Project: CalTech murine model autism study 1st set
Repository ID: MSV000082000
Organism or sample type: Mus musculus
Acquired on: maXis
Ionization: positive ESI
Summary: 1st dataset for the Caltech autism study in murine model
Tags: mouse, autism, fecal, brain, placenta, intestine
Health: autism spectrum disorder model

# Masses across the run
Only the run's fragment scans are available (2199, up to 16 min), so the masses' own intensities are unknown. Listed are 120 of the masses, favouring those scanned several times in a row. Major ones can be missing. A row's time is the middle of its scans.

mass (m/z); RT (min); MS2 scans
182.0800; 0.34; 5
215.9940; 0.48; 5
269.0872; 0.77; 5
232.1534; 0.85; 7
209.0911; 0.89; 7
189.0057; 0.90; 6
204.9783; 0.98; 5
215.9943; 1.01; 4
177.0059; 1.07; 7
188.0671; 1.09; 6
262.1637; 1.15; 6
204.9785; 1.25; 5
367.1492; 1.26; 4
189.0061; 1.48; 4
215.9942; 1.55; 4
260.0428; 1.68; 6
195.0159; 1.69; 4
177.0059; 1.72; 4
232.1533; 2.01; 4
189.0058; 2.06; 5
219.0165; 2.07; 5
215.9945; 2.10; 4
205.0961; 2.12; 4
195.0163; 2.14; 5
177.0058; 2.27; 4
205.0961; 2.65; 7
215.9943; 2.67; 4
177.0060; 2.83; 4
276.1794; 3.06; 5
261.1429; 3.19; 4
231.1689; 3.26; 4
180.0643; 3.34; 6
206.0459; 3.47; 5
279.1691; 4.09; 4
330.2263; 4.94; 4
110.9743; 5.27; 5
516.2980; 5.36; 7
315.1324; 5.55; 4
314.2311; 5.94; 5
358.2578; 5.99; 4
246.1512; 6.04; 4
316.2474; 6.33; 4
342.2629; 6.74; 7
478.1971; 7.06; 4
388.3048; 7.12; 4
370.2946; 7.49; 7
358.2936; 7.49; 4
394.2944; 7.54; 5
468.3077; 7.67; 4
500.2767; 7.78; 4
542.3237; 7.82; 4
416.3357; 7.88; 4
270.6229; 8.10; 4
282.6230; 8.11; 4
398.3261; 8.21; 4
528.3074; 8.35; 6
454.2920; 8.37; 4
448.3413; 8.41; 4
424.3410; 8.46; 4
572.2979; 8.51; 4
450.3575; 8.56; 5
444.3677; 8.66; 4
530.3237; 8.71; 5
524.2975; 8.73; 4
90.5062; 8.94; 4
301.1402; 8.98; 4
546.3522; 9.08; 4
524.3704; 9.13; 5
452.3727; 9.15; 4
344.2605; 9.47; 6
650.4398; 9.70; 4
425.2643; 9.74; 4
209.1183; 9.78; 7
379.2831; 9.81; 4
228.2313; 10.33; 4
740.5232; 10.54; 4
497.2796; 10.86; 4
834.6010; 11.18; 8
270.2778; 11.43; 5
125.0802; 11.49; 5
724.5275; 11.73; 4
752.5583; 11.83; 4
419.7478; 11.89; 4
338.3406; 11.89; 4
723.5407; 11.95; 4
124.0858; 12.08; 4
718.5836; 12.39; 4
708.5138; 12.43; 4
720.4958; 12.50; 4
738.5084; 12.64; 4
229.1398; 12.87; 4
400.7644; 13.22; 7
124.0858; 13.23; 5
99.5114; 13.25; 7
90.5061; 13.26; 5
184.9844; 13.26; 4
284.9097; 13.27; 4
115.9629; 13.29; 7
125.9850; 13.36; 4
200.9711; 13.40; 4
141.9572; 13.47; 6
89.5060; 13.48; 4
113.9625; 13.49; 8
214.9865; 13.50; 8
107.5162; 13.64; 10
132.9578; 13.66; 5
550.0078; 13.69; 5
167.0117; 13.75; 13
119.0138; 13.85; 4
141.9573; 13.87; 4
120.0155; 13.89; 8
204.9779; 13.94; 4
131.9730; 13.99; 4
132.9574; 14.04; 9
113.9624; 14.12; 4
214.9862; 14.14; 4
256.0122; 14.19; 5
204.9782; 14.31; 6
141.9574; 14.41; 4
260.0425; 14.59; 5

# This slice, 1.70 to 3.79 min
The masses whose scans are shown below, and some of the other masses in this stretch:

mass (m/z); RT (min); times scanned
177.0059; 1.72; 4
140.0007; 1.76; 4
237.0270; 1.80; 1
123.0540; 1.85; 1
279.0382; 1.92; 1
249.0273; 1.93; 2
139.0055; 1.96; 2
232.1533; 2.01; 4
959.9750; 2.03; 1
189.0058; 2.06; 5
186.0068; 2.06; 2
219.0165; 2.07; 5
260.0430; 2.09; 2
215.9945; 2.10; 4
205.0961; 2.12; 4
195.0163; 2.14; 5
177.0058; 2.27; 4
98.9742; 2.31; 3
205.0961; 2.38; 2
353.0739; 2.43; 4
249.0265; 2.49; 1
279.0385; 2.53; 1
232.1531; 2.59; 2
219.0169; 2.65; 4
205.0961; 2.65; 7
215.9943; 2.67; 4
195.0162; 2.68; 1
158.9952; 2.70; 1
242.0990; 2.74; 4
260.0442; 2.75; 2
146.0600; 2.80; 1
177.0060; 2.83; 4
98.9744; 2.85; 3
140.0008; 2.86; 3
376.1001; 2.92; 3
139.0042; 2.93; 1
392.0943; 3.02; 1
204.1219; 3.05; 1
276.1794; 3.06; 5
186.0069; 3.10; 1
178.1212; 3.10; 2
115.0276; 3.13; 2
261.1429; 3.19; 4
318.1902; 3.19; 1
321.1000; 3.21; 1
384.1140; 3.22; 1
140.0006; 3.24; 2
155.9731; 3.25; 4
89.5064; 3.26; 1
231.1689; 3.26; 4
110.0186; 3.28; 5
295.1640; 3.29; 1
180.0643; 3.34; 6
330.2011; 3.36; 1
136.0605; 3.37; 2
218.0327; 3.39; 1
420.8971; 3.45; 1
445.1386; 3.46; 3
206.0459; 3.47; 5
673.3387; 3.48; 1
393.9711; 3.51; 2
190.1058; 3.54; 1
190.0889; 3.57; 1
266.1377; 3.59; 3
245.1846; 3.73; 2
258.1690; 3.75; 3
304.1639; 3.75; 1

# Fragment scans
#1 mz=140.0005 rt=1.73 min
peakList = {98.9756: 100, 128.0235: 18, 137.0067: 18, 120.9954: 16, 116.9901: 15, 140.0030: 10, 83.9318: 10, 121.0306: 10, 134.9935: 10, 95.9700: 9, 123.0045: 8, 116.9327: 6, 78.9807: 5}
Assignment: Reads as inorganic or metal-containing ion. Confidence 0.80.

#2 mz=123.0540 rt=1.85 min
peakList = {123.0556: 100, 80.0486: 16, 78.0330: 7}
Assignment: Reads as inorganic or metal-containing ion. A better scan would help confirm this. Confidence 0.68.

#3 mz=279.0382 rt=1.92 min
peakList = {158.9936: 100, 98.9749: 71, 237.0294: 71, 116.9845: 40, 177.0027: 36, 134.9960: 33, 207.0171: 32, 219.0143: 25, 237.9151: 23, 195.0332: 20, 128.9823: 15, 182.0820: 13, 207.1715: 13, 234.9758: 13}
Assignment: Reads as metal adduct ion. A better scan would help confirm this. Confidence 0.87.

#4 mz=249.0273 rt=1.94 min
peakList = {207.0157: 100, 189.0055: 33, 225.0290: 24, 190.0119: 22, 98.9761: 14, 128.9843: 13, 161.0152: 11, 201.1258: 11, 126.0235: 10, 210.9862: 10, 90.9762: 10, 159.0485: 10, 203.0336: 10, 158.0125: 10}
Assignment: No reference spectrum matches. No confident formula. Neutral losses: C2H2O to 207.0157, C2H4O2 to 189.0055.

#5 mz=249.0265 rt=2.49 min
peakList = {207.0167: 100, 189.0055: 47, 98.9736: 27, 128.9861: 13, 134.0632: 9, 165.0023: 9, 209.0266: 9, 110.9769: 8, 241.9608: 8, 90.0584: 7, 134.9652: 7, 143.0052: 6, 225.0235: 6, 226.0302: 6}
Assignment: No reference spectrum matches. No confident formula. Neutral losses: C2H2O to 207.0167, C2H4O2 to 189.0055.

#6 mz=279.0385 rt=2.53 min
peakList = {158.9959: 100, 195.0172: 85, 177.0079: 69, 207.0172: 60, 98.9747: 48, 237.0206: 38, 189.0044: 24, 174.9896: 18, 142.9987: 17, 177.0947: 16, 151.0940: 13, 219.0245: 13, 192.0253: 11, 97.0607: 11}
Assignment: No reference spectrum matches. No confident formula. Neutral losses: C6H12O6 to 98.9747.

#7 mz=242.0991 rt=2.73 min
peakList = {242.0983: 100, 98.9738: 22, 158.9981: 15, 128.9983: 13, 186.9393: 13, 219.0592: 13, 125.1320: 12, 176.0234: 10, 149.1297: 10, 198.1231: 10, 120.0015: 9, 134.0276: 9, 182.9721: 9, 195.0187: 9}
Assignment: The ion is C9H17NNaO5+. This ion alone may not settle the call.

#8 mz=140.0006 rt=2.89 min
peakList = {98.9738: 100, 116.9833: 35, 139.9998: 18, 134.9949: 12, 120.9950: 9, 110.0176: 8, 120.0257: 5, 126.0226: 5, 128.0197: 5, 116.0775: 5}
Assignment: Reads as inorganic or metal-containing ion. Confidence 0.80.

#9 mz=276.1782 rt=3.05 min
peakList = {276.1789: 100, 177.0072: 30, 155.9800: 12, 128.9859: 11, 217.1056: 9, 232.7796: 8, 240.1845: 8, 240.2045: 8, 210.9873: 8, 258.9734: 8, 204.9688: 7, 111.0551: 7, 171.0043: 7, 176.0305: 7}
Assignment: Tentative composition C13H26NO5+. A better scan would help confirm this.

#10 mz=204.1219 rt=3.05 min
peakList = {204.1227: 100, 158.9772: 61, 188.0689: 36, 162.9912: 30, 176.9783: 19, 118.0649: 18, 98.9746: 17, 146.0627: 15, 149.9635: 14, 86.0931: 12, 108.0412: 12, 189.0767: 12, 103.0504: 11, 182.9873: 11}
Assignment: Tentative composition C9H18NO4+. This spectrum alone may not be enough to confirm it. Much of the strong signal is not assigned to this ion.

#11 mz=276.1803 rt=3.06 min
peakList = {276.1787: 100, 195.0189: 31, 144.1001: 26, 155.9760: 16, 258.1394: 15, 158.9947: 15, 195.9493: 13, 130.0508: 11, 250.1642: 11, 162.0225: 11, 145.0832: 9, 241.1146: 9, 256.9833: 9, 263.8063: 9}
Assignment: Tentative composition C13H26NO5+. A better scan would help confirm this. Much of the strong signal is not assigned to this ion.

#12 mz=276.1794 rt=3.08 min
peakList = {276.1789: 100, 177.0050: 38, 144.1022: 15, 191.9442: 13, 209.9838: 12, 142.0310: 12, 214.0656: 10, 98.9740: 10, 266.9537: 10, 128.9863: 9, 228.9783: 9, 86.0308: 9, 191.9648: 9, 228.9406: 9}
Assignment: Tentative composition C13H26NO5+. A better scan would help confirm this.

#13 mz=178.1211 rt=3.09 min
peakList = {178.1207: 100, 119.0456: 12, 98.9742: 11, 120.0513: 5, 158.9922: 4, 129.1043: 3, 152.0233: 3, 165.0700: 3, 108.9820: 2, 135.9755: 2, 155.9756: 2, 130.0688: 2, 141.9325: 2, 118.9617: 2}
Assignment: The ion is C11H16NO+. A better scan would help confirm this.

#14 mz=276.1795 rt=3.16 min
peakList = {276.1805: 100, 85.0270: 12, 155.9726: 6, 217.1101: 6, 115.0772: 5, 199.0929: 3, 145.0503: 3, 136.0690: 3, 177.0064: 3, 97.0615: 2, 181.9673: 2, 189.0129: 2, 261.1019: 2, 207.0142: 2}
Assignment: Tentatively the lipid CAR 6:0;O (C13H25NO5, [M+H]+).

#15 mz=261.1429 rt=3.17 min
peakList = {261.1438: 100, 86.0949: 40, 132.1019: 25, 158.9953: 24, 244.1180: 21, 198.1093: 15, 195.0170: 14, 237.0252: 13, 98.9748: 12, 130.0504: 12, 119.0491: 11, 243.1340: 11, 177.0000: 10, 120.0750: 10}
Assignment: The ion is C11H21N2O5+. A better scan would help confirm this.

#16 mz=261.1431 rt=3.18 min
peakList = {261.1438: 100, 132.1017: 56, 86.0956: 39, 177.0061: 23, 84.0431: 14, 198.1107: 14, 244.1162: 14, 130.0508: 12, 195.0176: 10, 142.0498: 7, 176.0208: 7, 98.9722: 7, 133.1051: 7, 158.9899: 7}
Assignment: [M+H]+ of C11H20N2O5; a weak lead is gamma-Glutamylleucine, CC(C)CC(NC(=O)CCC(N)C(=O)O)C(=O)O or something close to it. Confidence 0.58.
Chance of each structure for C11H20N2O5 [M+H]+: gamma-Glutamylleucine, CC(C)CC(NC(=O)CCC(N)C(=O)O)C(=O)O 38%; gamma-Glu-Ile, CCC(C)C(NC(=O)CCC(N)C(=O)O)C(=O)O 22%; 2-[[(4S)-4-amino-4-carboxybutanoyl]amino]hexanoic acid, CCCCC(NC(=O)CCC(N)C(=O)O)C(=O)O 6%; Glu-Leu, CC(C)CC(NC(=O)C(N)CCC(=O)O)C(=O)O 4%; not listed 30%
Assigned peaks: 84.0431 C4H6NO+; 86.0956 C5H12N+; 130.0508 C8H6N2+•; 132.1017 C6H14NO2+; 142.0498 C6H8NO3+; 198.1107 C10H16NO3+ loss of CH5NO2; 244.1162 C11H18NO5+ loss of NH3; 261.1438 C11H21N2O5+ precursor

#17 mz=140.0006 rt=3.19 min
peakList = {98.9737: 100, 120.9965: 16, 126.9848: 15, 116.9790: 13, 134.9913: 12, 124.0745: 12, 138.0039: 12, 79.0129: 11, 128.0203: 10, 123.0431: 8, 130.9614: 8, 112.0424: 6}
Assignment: The ion is C2H6NO4S+. A better scan would help confirm this. Confidence 0.94.
Assigned peaks: 98.9737 H3O4S+ loss of C2H3N

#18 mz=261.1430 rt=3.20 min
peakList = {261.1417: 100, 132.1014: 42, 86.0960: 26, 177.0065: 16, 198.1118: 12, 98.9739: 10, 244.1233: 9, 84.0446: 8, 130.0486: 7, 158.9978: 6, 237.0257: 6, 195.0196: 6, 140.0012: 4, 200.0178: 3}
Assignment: [M+H]+ of C11H20N2O5; a weak lead is gamma-Glutamylleucine, CC(C)CC(NC(=O)CCC(N)C(=O)O)C(=O)O or something close to it. Confidence 0.56. Likely class: Carboxylic acids and derivatives.
Chance of each structure for C11H20N2O5 [M+H]+: gamma-Glutamylleucine, CC(C)CC(NC(=O)CCC(N)C(=O)O)C(=O)O 45%; gamma-Glu-Ile, CCC(C)C(NC(=O)CCC(N)C(=O)O)C(=O)O 22%; Glu-Leu, CC(C)CC(NC(=O)C(N)CCC(=O)O)C(=O)O 4%; not listed 29%
Assigned peaks: 84.0446 C4H6NO+; 86.0960 C5H12N+; 130.0486 C5H8NO3+; 132.1014 C6H14NO2+; 198.1118 C10H16NO3+ loss of CH5NO2; 261.1417 C11H21N2O5+ precursor

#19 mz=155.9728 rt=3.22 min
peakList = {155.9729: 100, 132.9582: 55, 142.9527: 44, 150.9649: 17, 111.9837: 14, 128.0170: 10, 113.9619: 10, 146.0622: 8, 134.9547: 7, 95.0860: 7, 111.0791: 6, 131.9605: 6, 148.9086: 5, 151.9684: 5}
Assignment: Reads as inorganic or metal-containing ion. Confidence 0.80.

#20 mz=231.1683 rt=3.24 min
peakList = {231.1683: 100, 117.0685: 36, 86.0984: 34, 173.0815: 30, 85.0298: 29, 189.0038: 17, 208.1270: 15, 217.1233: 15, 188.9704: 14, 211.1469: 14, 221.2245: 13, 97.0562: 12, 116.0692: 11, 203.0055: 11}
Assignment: Tentative composition C11H23N2O3+. A better scan would help confirm this.

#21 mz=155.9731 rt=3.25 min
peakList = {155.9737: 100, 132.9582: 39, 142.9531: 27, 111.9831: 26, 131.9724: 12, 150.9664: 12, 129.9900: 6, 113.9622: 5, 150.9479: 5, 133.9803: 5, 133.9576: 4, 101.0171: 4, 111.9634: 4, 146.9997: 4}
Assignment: Reads as inorganic or metal-containing ion. Confidence 0.80.

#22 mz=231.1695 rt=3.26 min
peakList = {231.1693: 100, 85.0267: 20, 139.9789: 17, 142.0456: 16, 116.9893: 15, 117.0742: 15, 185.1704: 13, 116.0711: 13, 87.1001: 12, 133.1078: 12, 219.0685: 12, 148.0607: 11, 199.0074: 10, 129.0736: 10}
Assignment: Tentative composition C11H23N2O3+. A better scan would help confirm this. Much of the strong signal is not assigned to this ion.

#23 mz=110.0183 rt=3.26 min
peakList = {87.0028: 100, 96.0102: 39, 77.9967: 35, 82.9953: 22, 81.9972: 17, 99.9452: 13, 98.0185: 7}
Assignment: Reads as inorganic or metal-containing ion. A better scan would help confirm this. Confidence 0.80.

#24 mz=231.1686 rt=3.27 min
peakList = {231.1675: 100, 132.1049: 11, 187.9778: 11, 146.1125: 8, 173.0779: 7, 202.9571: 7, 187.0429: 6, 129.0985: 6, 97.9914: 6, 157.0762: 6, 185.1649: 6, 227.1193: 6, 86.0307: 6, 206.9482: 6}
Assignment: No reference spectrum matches. No confident formula.

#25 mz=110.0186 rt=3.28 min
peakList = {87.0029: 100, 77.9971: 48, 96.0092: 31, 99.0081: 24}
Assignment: Reads as inorganic or metal-containing ion. Confidence 0.81.

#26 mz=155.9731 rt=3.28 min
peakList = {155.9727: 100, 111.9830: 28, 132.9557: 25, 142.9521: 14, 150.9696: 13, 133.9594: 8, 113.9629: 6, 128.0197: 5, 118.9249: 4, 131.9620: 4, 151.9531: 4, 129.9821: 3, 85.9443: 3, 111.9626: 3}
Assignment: Reads as inorganic or metal-containing ion. Confidence 0.80.

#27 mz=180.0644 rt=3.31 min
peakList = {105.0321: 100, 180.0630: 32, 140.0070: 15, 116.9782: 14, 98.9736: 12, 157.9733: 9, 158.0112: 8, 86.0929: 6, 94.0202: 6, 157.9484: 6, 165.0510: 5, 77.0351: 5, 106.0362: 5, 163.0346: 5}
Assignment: Tentative composition C9H10NO3+. Confidence 0.70.
Assigned peaks: 105.0321 C7H5O+ loss of C2H5NO2; 180.0630 C9H10NO3+ precursor

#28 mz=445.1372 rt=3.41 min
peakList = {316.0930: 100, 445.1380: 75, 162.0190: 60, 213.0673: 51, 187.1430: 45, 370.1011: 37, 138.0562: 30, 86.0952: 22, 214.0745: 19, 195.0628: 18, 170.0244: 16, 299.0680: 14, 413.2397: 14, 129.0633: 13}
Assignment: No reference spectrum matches. No confident formula. Neutral losses: C5H7NO3 to 316.0930.

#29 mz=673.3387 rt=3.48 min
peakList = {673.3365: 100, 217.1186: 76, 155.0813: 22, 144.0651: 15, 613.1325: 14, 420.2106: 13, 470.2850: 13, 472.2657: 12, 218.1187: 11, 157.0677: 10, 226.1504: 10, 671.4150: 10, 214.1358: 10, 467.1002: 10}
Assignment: C29H49N6O12+; most likely C29H48N6O12 as [M+H]+. No structure assigned. A better scan would help confirm this. Confidence 0.82.
Chance of each structure for C29H48N6O12 [M+H]+: CC(=O)NC1C(OC(C)C(NC(=O)C2CCCN2C(=O)C(NC(=O)C2CCCN2C(=O)CN)C(C)C)C(=O)O)OC(CO)C(O)C1O (in silico) 12%; not listed 88%
Assigned peaks: 144.0651 C6H10NO3+; 155.0813 C7H11N2O2+; 217.1186 C10H13N6+; 226.1504 C6H20N5O4+; 420.2106 C21H30N3O6+; 673.3365 C29H49N6O12+ precursor

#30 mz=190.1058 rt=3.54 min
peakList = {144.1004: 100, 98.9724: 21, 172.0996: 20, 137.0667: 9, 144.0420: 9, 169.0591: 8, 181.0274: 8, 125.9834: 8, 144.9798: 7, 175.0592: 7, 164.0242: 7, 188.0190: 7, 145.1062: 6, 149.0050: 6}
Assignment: The ion is C8H16NO4+. A better scan would help confirm this. Confidence 0.95.
Assigned peaks: 144.1004 C7H14NO2+ loss of CH2O2

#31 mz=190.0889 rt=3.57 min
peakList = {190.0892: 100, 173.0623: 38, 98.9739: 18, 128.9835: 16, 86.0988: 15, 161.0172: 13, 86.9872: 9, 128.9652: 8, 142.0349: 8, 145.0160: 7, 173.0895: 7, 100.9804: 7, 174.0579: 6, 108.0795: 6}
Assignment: C8H16NO2S+; most likely C8H15NO2S as [M+H]+. No structure assigned.

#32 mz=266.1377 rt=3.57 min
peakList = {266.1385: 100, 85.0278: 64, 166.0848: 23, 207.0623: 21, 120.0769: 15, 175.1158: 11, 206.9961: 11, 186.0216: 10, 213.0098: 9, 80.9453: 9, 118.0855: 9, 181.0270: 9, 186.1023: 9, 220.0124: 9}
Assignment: Tentative composition C14H20NO4+.

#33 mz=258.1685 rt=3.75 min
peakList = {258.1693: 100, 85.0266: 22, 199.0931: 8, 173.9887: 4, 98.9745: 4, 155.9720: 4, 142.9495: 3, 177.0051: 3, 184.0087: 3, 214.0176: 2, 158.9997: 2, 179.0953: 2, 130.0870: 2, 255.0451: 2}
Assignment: The ion is C13H24NO4+. A better scan would help confirm this.

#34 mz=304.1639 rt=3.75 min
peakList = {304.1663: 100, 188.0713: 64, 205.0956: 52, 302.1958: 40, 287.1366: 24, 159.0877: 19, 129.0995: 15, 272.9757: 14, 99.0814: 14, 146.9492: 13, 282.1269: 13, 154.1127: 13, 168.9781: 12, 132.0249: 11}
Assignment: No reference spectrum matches. No confident formula. Neutral losses: NH3 to 287.1366.

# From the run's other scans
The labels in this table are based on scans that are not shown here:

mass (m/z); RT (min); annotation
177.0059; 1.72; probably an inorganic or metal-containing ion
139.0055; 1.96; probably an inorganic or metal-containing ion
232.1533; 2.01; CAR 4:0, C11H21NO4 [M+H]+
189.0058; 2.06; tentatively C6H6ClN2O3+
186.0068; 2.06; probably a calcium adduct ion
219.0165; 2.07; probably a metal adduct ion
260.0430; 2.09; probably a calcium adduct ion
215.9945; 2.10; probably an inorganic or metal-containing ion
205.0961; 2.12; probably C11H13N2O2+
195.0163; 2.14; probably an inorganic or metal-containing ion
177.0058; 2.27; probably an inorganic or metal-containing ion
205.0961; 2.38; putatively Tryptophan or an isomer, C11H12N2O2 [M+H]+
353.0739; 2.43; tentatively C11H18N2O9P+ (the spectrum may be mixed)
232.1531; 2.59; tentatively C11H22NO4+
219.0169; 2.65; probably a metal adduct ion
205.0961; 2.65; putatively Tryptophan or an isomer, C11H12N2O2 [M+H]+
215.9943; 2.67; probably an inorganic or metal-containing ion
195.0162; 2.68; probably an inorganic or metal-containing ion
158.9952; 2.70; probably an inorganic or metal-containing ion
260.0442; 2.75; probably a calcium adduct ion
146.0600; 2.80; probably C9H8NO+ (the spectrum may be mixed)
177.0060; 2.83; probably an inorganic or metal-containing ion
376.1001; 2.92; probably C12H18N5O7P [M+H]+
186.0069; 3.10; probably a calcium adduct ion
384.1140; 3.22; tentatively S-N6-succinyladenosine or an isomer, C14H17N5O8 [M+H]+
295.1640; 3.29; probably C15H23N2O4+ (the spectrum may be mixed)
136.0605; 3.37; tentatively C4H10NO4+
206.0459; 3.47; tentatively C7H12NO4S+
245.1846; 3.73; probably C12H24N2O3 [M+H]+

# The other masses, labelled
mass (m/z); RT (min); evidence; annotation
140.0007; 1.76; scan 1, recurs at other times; probably an inorganic or metal-containing ion (perhaps background, or a peak's tail)
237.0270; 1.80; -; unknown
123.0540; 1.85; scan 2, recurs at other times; probably an inorganic or metal-containing ion (perhaps background, or a peak's tail)
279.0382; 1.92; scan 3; probably a metal adduct ion
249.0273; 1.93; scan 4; unknown
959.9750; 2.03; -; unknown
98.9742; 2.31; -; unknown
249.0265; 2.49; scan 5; unknown
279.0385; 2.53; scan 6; unknown
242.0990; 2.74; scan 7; probably C9H17NNaO5+
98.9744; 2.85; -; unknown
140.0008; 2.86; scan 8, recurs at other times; probably an inorganic or metal-containing ion (perhaps background, or a peak's tail)
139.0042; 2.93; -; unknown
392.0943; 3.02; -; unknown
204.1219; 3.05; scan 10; tentatively C9H18NO4+ (the spectrum may be mixed)
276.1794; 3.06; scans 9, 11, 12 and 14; tentatively CAR 6:0;O, C13H25NO5 [M+H]+
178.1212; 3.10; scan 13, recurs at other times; probably C11H16NO+ (perhaps background, or a peak's tail)
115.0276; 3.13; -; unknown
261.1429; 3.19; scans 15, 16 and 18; tentatively gamma-Glutamylleucine or an isomer, C11H20N2O5 [M+H]+
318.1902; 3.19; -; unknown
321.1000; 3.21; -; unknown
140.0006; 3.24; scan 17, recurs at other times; probably C2H6NO4S+ (perhaps background, or a peak's tail)
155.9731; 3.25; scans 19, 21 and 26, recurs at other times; probably an inorganic or metal-containing ion (perhaps background, or a peak's tail)
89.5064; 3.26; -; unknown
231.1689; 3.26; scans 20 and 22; tentatively C11H23N2O3+
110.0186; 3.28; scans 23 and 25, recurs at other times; probably an inorganic or metal-containing ion (perhaps background, or a peak's tail)
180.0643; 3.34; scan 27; tentatively C9H10NO3+
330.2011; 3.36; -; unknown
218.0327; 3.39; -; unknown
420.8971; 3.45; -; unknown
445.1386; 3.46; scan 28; unknown
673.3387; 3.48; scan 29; probably C29H48N6O12 [M+H]+
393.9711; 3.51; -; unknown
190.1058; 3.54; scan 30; probably C8H16NO4+
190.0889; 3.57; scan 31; probably C8H15NO2S [M+H]+
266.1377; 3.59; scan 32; tentatively C14H20NO4+
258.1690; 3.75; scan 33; probably C13H24NO4+
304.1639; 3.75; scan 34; unknown